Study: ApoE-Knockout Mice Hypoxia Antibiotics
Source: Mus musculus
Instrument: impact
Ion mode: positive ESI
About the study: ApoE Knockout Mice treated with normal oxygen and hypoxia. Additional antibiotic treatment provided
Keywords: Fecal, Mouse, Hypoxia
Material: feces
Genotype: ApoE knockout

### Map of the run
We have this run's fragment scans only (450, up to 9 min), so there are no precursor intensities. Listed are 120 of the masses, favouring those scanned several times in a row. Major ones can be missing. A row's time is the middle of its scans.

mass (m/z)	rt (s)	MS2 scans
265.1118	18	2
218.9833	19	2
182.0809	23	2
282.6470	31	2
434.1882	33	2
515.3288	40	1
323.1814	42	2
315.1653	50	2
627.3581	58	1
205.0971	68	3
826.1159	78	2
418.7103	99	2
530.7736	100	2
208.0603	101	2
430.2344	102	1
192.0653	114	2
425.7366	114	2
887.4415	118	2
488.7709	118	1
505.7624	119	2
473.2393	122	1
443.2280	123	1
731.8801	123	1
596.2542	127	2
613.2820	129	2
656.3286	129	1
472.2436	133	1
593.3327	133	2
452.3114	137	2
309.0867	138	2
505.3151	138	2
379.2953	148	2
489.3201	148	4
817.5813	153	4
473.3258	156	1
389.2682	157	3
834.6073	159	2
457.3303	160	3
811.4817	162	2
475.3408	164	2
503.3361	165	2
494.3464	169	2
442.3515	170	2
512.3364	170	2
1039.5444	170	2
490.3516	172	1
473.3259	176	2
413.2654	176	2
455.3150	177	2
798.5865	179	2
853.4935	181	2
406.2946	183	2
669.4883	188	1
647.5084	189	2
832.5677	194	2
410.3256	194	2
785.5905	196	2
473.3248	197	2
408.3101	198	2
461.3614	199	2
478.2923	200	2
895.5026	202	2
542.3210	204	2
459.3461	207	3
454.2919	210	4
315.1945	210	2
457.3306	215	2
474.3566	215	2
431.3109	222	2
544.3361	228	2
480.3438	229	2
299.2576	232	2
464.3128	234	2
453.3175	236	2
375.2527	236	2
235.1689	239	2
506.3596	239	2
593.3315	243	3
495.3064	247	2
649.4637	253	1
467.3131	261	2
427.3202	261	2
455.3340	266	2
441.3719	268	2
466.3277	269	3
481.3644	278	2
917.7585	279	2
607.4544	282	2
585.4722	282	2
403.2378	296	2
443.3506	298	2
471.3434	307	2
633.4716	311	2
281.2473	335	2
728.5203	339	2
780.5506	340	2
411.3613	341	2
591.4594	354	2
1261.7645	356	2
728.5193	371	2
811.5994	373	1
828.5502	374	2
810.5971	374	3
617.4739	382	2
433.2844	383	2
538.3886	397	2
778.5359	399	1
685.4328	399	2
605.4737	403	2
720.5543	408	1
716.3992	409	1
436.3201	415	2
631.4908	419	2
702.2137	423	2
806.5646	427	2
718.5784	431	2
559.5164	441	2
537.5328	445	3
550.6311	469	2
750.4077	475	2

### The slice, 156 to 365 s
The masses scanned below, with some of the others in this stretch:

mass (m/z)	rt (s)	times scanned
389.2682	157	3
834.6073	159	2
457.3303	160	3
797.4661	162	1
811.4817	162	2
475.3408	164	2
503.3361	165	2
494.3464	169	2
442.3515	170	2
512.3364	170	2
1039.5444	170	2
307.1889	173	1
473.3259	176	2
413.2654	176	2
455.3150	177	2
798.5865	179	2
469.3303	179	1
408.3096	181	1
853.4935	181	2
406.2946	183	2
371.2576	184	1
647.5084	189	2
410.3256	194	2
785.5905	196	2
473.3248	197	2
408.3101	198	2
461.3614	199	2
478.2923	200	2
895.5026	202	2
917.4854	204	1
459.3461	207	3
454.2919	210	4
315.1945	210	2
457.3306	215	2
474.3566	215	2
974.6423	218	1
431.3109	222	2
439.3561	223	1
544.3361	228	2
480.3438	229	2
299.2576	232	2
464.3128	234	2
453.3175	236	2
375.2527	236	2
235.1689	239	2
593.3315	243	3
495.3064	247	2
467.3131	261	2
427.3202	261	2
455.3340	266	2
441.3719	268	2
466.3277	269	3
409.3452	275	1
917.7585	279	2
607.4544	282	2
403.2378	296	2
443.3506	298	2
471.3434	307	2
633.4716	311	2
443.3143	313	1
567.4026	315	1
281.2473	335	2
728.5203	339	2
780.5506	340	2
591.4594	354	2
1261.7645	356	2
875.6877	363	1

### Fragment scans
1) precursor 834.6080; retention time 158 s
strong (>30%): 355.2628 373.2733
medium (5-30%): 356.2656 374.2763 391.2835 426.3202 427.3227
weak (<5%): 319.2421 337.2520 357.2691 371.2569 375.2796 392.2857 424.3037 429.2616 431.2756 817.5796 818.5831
The ion is C48H84NO10+. Class: Steroids and steroid derivatives.
Annotated peaks:
431.2756: C26H39O5+
426.3202: C24H44NO5+
391.2835: C24H39O4+
373.2733: C24H37O3+
355.2628: C24H35O2+
337.2520: C24H33O+

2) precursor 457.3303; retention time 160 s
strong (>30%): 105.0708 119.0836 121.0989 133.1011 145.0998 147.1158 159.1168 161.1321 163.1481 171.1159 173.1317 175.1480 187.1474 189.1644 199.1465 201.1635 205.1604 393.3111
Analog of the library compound (C=C(C)C1CCC2(C(=O)O)CCC3(C)C(CCC4C5(C)CCC(=O)C(C)(C)C5C(O)CC43C)C12); mass difference -14.0157, -CH2. That gives C29H44O4 ([M+H]+). The scaffold is a hypothesis.
Annotated peaks:
393.3111: C28H41O+ (CH2O2 + H2O lost)
201.1635: C15H21+
199.1465: C15H19+
187.1474: C14H19+
175.1480: C13H19+
173.1317: C13H17+
171.1159: C13H15+
163.1481: C12H19+
161.1321: C12H17+
159.1168: C12H15+
147.1158: C11H15+
145.0998: C11H13+
133.1011: C10H13+

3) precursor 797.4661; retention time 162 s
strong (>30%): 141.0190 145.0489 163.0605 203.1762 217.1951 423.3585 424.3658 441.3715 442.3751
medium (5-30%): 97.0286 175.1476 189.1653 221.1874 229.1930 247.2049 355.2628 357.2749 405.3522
[M+H]+ of C42H68O14; a weak lead is Soyasaponin III, CC1(C)CC(O)C2(C)CCC3(C)C(=CCC4C5(C)CCC(OC6OC(C(=O)O)C(O)C(O)C6OC6OC(CO)C(O)C(O)C6O)C(C)(CO)C5CCC43C)C2C1 or something close to it.
Annotated peaks:
441.3715: C30H49O2+
424.3658: C30H48O+•
423.3585: C30H47O+
357.2749: C24H37O2+
355.2628: C24H35O2+
247.2049: C17H27O+
229.1930: C17H25+
217.1951: C16H25+
175.1476: C13H19+
145.0489: C6H9O4+
97.0286: C5H5O2+

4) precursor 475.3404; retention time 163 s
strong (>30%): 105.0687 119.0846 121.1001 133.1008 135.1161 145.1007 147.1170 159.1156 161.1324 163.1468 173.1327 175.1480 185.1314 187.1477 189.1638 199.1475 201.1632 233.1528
Likely formula C29H46O5 ([M+H]+, ion C29H47O5+).
Annotated peaks:
233.1528: C15H21O2+
201.1632: C15H21+
199.1475: C15H19+
189.1638: C14H21+
187.1477: C14H19+
185.1314: C14H17+
175.1480: C13H19+
163.1468: C12H19+
161.1324: C12H17+
159.1156: C12H15+
147.1170: C11H15+
145.1007: C11H13+
135.1161: C10H15+
133.1008: C10H13+
121.1001: C9H13+
119.0846: C9H11+
105.0687: C8H9+

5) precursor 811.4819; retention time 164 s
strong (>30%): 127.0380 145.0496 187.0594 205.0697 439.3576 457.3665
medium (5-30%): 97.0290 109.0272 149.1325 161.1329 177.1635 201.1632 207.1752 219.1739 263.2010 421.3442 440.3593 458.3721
Likely formula C43H70O14 ([M+H]+, ion C43H71O14+). Class: Prenol lipids.
Annotated peaks:
458.3721: C30H50O3+•
457.3665: C30H49O3+
421.3442: C30H45O+
219.1739: C15H23O+
205.0697: C8H13O6+
201.1632: C15H21+
187.0594: C8H11O5+
177.1635: C13H21+
149.1325: C11H17+
145.0496: C6H9O4+
127.0380: C6H7O3+
109.0272: C6H5O2+

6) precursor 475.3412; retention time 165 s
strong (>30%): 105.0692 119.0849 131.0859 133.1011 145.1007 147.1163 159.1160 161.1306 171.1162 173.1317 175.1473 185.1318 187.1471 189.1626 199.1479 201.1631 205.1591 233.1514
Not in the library, but it fragments like ilexgeninA (CC1CCC2(C(=O)O)CCC3(C)C(=CCC4C5(C)CCC(O)C(C)(C(=O)O)C5CCC43C)C2C1(C)O) offset by -27.9949 = -CO. Likely C29H46O5, observed as [M+H]+. The formula is firmer than the structure.
Annotated peaks:
201.1631: C15H21+
199.1479: C15H19+
189.1626: C14H21+
187.1471: C14H19+
185.1318: C14H17+
175.1473: C13H19+
173.1317: C13H17+
171.1162: C13H15+
159.1160: C12H15+
147.1163: C11H15+
145.1007: C11H13+
133.1011: C10H13+
119.0849: C9H11+
105.0692: C8H9+

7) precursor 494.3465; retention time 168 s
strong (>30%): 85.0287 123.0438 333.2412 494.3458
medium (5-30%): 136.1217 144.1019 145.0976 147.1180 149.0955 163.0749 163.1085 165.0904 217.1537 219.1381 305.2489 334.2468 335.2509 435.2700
Fragments are those of a acylcarnitine. Mass fits CAR 21:4;O2, C28H47NO6, as [M+H]+.
Annotated peaks:
494.3458: C28H48NO6+ (precursor)
435.2700: C25H39O6+ (C3H9N lost)
333.2412: C21H33O3+ (C7H15NO3 lost)
219.1381: C14H19O2+
165.0904: C10H13O2+
163.0749: C10H11O2+
149.0955: C10H13O+
144.1019: C7H14NO2+
123.0438: C7H7O2+
85.0287: C4H5O2+

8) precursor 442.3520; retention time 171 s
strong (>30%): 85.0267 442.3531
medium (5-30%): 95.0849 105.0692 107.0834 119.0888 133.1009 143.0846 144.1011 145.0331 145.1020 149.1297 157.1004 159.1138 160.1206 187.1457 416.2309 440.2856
Level 3: CAR 18:1;O | C25H47NO5 | [M+H]+.
Annotated peaks:
442.3531: C25H48NO5+ (precursor)
157.1004: C12H13+
144.1011: C7H14NO2+
143.0846: C11H11+
133.1009: C10H13+
105.0692: C8H9+
95.0849: C7H11+

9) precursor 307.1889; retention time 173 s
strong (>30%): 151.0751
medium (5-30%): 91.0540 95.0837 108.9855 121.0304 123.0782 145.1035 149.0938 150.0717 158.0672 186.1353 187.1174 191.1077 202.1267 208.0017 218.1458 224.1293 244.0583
Tentative composition C18H27O4+.
Chance of each structure for C18H26O4 [M+H]+:
5'-Carboxy-gamma-chromanol, Cc1c(O)cc2c(c1C)OC(C)(CCCC(C)C(=O)O)CC2, p=39%
not listed, p=61%
Annotated peaks:
151.0751: C9H11O2+ (C9H16O2 lost)
91.0540: C7H7+

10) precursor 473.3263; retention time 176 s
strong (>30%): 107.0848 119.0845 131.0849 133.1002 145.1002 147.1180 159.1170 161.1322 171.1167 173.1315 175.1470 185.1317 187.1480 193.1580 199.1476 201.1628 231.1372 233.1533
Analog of Machaerogenin (CC1(CO)CC2C3=CCC4C5(C)CCC(O)C(C)(C)C5CCC4(C)C3(C)CCC23CC1OC3=O); mass difference +1.9793, +O -CH2. So [M+H]+ of C29H44O5. The formula is firmer than the structure.
Annotated peaks:
201.1628: C15H21+
199.1476: C15H19+
193.1580: C13H21O+
187.1480: C14H19+
185.1317: C14H17+
175.1470: C13H19+
173.1315: C13H17+
171.1167: C13H15+
161.1322: C12H17+
145.1002: C11H13+
133.1002: C10H13+
131.0849: C10H11+
119.0845: C9H11+
107.0848: C8H11+

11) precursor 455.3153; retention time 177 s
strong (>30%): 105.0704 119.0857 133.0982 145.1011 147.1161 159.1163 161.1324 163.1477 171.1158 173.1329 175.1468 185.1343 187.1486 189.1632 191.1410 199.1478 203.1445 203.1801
Elutes with scan 10, and together they fit one molecule, C29H44O5, as [M+H]+ there and [M+H-H2O]+ here. So this ion is probably C29H43O4+.
Annotated peaks:
199.1478: C15H19+
191.1410: C13H19O+
189.1632: C14H21+
175.1468: C13H19+
171.1158: C13H15+
163.1477: C12H19+
161.1324: C12H17+
159.1163: C12H15+
147.1161: C11H15+
145.1011: C11H13+
119.0857: C9H11+

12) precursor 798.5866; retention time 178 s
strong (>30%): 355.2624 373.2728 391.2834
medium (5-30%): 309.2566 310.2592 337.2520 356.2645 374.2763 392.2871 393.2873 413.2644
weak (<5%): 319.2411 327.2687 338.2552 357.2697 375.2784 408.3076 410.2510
The ion is C48H80NO8+. This ion alone may not settle the call.
Annotated peaks:
413.2644: C26H37O4+
391.2834: C24H39O4+
373.2728: C24H37O3+
355.2624: C24H35O2+
337.2520: C24H33O+
309.2566: C23H33+

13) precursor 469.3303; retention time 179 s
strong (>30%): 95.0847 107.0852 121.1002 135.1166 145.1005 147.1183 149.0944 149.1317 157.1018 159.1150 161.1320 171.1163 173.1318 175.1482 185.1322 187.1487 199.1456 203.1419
Low-mass fragments fit 173.1318 C13H17+, 171.1163 C13H15+, 161.1320 C12H17+, 149.1317 C11H17+, 145.1005 C11H13+, 135.1166 C10H15+, 121.1002 C9H13+, 107.0852 C8H11+, 95.0847 C7H11+.

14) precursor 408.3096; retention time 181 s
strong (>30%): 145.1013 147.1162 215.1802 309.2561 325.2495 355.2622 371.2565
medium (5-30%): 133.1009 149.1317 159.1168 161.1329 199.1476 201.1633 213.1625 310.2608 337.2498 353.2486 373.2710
[M+NH4]+ of C24H38O4; probably 12-Ketolithocholic acid, CC(CCC(=O)O)C1CCC2C3CCC4CC(O)CCC4(C)C3CC(=O)C12C or a near isomer. Class: Steroids and steroid derivatives.
Chance of each structure for C24H38O4 [M+NH4]+:
12-Ketolithocholic acid, CC(CCC(=O)O)C1CCC2C3CCC4CC(O)CCC4(C)C3CC(=O)C12C, p=40%
7alpha-hydroxy-3-oxo-5beta-cholan-24-oate, CC(CCC(=O)O)C1CCC2C3C(O)CC4CC(=O)CCC4(C)C3CCC12C, p=8%
7beta-Hydroxy-12-oxo-5beta-cholan-24-oic Acid, CC(CCC(=O)O)C1CCC2C3C(O)CC4CCCCC4(C)C3CC(=O)C12C, p=5%
CC(CCC(=O)O)C1CCC2C3CC(=O)C4CC(O)CCC4(C)C3CCC12C, p=3%
not listed, p=44%
Annotated peaks:
373.2710: C24H37O3+ (H2O + NH3 lost)
355.2622: C24H35O2+ (2 H2O + NH3 lost)
337.2498: C24H33O+
325.2495: C23H33O+
309.2561: C23H33+
213.1625: C16H21+
201.1633: C15H21+
199.1476: C15H19+
159.1168: C12H15+
149.1317: C11H17+
147.1162: C11H15+
145.1013: C11H13+
133.1009: C10H13+

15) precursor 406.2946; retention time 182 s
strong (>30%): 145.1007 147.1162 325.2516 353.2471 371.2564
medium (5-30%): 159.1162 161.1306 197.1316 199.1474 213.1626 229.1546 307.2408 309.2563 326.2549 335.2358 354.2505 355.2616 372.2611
Likely formula C24H36O4 ([M+NH4]+, ion C24H40NO4+). Class: Steroids and steroid derivatives.
Chance of each structure for C24H36O4 [M+NH4]+:
3,12-Diketocholanic acid, CC(CCC(=O)O)C1CCC2C3CCC4CC(=O)CCC4(C)C3CC(=O)C12C, p=45%
3,7-Diketocholanic acid, CC(CCC(=O)O)C1CCC2C3C(=O)CC4CC(=O)CCC4(C)C3CCC12C, p=7%
not listed, p=48%
Annotated peaks:
371.2564: C24H35O3+ (H2O + NH3 lost)
353.2471: C24H33O2+ (2 H2O + NH3 lost)
335.2358: C24H31O+
325.2516: C23H33O+
309.2563: C23H33+
307.2408: C23H31+
213.1626: C16H21+ (C8H19NO4 lost)
199.1474: C15H19+
197.1316: C15H17+
159.1162: C12H15+
147.1162: C11H15+
145.1007: C11H13+

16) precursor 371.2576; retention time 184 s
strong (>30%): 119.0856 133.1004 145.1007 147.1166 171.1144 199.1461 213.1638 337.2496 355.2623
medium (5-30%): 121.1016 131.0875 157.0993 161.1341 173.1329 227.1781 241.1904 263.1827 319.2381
Elutes with scan 15, and the two masses fit one molecule, C24H36O4, as [M+NH4]+ there and [M+H-H2O]+ here. So this ion is probably C24H35O3+.

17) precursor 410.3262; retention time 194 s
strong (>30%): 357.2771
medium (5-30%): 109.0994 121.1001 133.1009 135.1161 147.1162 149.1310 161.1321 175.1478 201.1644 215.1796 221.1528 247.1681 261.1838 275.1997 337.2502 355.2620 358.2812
The ion is C24H44NO4+. Class: Steroids and steroid derivatives.
Chance of each structure for C24H40O4 [M+NH4]+:
Hyodeoxycholic acid, CC(CCC(=O)O)C1CCC2C3CC(O)C4CC(O)CCC4(C)C3CCC12C, p=9%
Deoxycholic acid, CC(CCC(=O)O)C1CCC2C3CCC4CC(O)CCC4(C)C3CC(O)C12C, p=7%
not listed, p=84%
Annotated peaks:
357.2771: C24H37O2+ (2 H2O + NH3 lost)
221.1528: C14H21O2+ (C10H23NO2 lost)
215.1796: C16H23+
175.1478: C13H19+
161.1321: C12H17+
149.1310: C11H17+
147.1162: C11H15+
135.1161: C10H15+
133.1009: C10H13+
121.1001: C9H13+

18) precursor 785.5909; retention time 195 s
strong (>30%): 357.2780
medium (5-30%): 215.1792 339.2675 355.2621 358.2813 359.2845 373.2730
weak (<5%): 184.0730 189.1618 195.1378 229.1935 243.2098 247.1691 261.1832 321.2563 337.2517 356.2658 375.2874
The ion is C48H81O8+.
Annotated peaks:
373.2730: C24H37O3+
357.2780: C24H37O2+
355.2621: C24H35O2+
339.2675: C24H35O+
337.2517: C24H33O+
215.1792: C16H23+
195.1378: C12H19O2+

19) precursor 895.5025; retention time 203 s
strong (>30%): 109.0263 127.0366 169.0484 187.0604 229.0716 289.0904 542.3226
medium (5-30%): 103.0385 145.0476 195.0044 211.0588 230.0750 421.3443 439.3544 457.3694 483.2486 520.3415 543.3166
Likely formula C47H74O16 ([M+H]+, ion C47H75O16+).
Chance of each structure for C47H74O16 [M+H]+:
CC(=O)OCC1OC(OC2CC3(C)C4C(O)C=C5C(CCC(OC6OCC(OC(C)=O)C(O)C6O)C5(C)C)C4(C)CCC3(CO)C2C(C)CCC=C(C)C)C(O)C(O)C1OC(C)=O (in silico), p=4%
CC(=O)OCC1OC(OC2CC3(C)C4C(O)C=C5C(CCC(OC6OCC(OC(C)=O)C(O)C6O)C5(C)C)C4(C)CCC3(C)C2(O)C(C)CCC=C(C)C)C(O)C(O)C1OC(C)=O (in silico), p=3%
CC(=O)OCC1OC(OC2CC3(C)C4C(O)C=C5C(CCC(OC6OCC(OC(C)=O)C(O)C6O)C5(C)C)C4(C)CCC3(C)C2C(C)CCC=C(C)CO)C(O)C(O)C1OC(C)=O (in silico), p=3%
not listed, p=90%
Annotated peaks:
543.3166: C28H47O10+
542.3226: C32H46O7+•
483.2486: C32H35O4+
439.3544: C30H47O2+
421.3443: C30H45O+
289.0904: C12H17O8+
211.0588: C10H11O5+
169.0484: C8H9O4+
103.0385: C4H7O3+

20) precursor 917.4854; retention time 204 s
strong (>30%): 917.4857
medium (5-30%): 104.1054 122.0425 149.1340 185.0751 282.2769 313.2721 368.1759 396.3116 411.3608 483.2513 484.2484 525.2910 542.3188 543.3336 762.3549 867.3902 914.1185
Appears at about the same time as scan 19, and together they fit one molecule, C47H74O16, as [M+H]+ there and [M+Na]+ here. The ion is then C47H74NaO16+.

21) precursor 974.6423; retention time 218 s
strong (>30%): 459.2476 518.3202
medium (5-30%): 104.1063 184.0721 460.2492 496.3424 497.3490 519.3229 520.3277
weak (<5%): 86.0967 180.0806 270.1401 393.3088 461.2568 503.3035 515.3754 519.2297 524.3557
Tentative composition C48H98NO14P2+. This ion alone may not settle the call.
Annotated peaks:
518.3202: C26H49NO7P+
459.2476: C23H40O7P+
184.0721: C5H15NO4P+
104.1063: C5H14NO+

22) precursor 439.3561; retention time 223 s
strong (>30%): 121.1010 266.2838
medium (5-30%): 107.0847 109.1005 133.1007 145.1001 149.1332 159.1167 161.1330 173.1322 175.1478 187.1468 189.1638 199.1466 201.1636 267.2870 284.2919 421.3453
The ion is C30H47O2+.
Annotated peaks:
421.3453: C30H45O+ (H2O lost)
201.1636: C15H21+
199.1466: C15H19+
189.1638: C14H21+
187.1468: C14H19+
175.1478: C13H19+
173.1322: C13H17+
159.1167: C12H15+
145.1001: C11H13+
133.1007: C10H13+
121.1010: C9H13+
109.1005: C8H13+
107.0847: C8H11+

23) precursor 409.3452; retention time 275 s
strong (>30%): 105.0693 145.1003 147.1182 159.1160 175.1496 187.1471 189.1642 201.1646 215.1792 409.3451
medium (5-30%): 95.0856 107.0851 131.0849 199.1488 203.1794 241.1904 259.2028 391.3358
The ion is C29H45O+.
Annotated peaks:
409.3451: C29H45O+ (precursor)
391.3358: C29H43+ (H2O lost)
259.2028: C18H27O+ (C11H18 lost)
215.1792: C16H23+ (C13H22O lost)
203.1794: C15H23+
187.1471: C14H19+
159.1160: C12H15+
145.1003: C11H13+
131.0849: C10H11+
107.0851: C8H11+
105.0693: C8H9+
95.0856: C7H11+

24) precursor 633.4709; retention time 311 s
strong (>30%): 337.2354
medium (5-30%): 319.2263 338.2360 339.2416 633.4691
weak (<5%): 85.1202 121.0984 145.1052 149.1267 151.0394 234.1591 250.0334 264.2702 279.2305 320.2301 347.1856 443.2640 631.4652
Tentative composition C36H66NaO7+.
Chance of each structure for C36H66O7 [M+Na]+:
CCCCCC=CCC(O)C(O)CCCCCCCC(=O)OC(CCCCCCCC(=O)O)C(O)CC=CCCCCC (in silico), p=6%
CCCCCC=CCC(O)C(O)CCCCCCCC(=O)OC(CC=CCCCCC)C(O)CCCCCCCC(=O)O (in silico), p=3%
CCCCCCC(O)CC=CCCCCCCC(O)C(=O)OC(CCCCCCC=CCC(O)CCCCCC)C(=O)O (in silico), p=3%
not listed, p=88%
Annotated peaks:
337.2354: C20H33O4+
319.2263: C20H31O3+

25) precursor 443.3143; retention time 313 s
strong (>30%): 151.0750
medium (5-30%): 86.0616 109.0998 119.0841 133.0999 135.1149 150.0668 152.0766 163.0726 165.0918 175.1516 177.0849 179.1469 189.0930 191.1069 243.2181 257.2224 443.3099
Tentative composition C28H43O4+. Class: Prenol lipids.
Chance of each structure for C28H42O4 [M+H]+:
CC(=CCCC(C)=CCCC1(C)CCc2cc(O)c(C)c(C)c2O1)CCC=C(CO)CO, p=23%
atomaric acid, COc1cc(C)c(O)c(CC2(C)C(C)CCC3(C)C(CCC(=O)O)C(=C(C)C)CCC23)c1, p=13%
COc1cc(C)c2c(c1)CCC(C)(CCC=C(C)CCC=C(C)CCCC(C)C(=O)O)O2, p=11%
CC(=CCCC1(C)CCc2c(C)c(O)cc(C)c2O1)CCC=C(C)CCCC(C)C(=O)O, p=11%
not listed, p=42%
Annotated peaks:
443.3099: C28H43O4+ (precursor)
151.0750: C9H11O2+
133.0999: C10H13+
119.0841: C9H11+
109.0998: C8H13+

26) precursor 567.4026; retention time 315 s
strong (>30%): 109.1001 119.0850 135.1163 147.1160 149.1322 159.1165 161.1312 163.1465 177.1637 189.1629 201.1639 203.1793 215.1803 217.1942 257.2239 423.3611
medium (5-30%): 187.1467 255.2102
Tentative composition C36H55O5+.
Chance of each structure for C36H56O6 [M+H-H2O]+:
CC1=C(O)C(=O)CC(OC2CC(C)(C)CC3C4=CCC5C6(C)CCC(O)C(C)(CO)C6CCC5(C)C4(C)CCC23C)O1, p=14%
not listed, p=86%
Annotated peaks:
423.3611: C30H47O+ (C6H8O4 lost)
257.2239: C19H29+
255.2102: C19H27+
217.1942: C16H25+
203.1793: C15H23+
201.1639: C15H21+
189.1629: C14H21+
187.1467: C14H19+
177.1637: C13H21+
163.1465: C12H19+
161.1312: C12H17+
159.1165: C12H15+
149.1322: C11H17+
147.1160: C11H15+
135.1163: C10H15+
119.0850: C9H11+
109.1001: C8H13+

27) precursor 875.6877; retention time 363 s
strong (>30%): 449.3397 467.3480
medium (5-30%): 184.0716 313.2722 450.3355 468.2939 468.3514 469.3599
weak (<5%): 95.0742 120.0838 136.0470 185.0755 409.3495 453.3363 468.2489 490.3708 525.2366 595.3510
Tentative composition C58H92NaO4+. This ion alone may not settle the call.
Annotated peaks:
453.3363: C30H45O3+
449.3397: C31H45O2+
313.2722: C19H37O3+

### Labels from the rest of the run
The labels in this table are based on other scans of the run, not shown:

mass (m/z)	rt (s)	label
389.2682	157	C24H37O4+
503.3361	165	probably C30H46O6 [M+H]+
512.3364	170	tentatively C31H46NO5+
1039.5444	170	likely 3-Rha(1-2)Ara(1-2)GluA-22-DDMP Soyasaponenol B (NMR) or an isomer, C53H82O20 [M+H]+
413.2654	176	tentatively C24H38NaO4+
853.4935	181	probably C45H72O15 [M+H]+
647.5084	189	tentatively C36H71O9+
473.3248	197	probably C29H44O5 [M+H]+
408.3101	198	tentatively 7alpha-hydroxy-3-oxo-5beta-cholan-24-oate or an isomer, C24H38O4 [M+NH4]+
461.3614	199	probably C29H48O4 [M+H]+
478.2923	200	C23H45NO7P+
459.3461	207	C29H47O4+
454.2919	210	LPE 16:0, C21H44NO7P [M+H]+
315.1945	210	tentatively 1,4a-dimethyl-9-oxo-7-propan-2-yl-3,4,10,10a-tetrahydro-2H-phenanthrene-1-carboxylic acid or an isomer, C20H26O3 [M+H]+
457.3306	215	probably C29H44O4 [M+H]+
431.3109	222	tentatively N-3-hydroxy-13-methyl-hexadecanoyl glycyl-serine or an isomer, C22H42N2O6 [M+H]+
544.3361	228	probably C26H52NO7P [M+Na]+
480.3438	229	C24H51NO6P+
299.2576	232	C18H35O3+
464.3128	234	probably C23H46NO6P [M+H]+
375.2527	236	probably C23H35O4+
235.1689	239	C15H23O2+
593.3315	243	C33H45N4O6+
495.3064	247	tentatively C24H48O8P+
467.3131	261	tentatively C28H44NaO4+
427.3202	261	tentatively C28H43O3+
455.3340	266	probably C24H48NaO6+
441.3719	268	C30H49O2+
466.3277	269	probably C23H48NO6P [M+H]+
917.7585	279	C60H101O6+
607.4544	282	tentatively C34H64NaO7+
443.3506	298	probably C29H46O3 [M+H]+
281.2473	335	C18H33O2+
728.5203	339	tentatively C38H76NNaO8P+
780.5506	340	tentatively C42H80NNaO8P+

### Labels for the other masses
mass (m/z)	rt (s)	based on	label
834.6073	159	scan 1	C48H84NO10+
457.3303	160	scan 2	probably C29H44O4 [M+H]+
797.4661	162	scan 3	tentatively Soyasaponin III or an isomer, C42H68O14 [M+H]+
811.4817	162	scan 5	probably C43H70O14 [M+H]+
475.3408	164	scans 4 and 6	probably C29H46O5 [M+H]+
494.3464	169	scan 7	CAR 21:4;O2, C28H47NO6 [M+H]+
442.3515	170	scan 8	CAR 18:1;O, C25H47NO5 [M+H]+
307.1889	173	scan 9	tentatively C18H27O4+
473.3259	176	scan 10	probably C29H44O5 [M+H]+
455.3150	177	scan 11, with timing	probably [M+H-H2O]+ of the molecule that gives 473.3259 (C29H44O5)
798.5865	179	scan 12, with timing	probably [2M+NH4]+ of the molecule that gives 408.3096 (likely 12-Ketolithocholic acid or an isomer)
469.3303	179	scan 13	no label
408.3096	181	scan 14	likely 12-Ketolithocholic acid or an isomer, C24H38O4 [M+NH4]+
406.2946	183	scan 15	probably C24H36O4 [M+NH4]+
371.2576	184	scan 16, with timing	probably [M+H-H2O]+ of the molecule that gives 406.2946 (C24H36O4)
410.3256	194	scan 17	C24H44NO4+
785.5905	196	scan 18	C48H81O8+
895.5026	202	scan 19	probably C47H74O16 [M+H]+
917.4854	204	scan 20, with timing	probably [M+Na]+ of the molecule that gives 895.5026 (C47H74O16)
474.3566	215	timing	probably [M+NH4]+ of the molecule that gives 457.3306 (C29H44O4)
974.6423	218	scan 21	tentatively C48H98NO14P2+
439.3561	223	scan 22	C30H47O2+
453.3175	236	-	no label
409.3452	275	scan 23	C29H45O+
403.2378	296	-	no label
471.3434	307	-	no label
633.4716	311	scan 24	tentatively C36H66NaO7+
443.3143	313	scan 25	tentatively C28H43O4+
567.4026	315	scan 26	tentatively C36H55O5+
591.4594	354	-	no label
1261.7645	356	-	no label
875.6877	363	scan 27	tentatively C58H92NaO4+

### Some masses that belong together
- At 176 s, 2 masses probably come from one molecule, C29H44O5: 473.3259 [M+H]+ and 455.3150 [M+H-H2O]+.
- At 181 s, 2 masses probably come from one molecule, likely 12-Ketolithocholic acid or an isomer (C24H38O4): 408.3096 [M+NH4]+ and 798.5865 [2M+NH4]+.
- At 183 s, 2 masses probably come from one molecule, C24H36O4: 406.2946 [M+NH4]+ and 371.2576 [M+H-H2O]+.
- At 202 s, 2 masses probably come from one molecule, C47H74O16: 895.5026 [M+H]+ and 917.4854 [M+Na]+.
- At 215 s, 2 masses probably come from one molecule, C29H44O4: 457.3306 [M+H]+ and 474.3566 [M+NH4]+.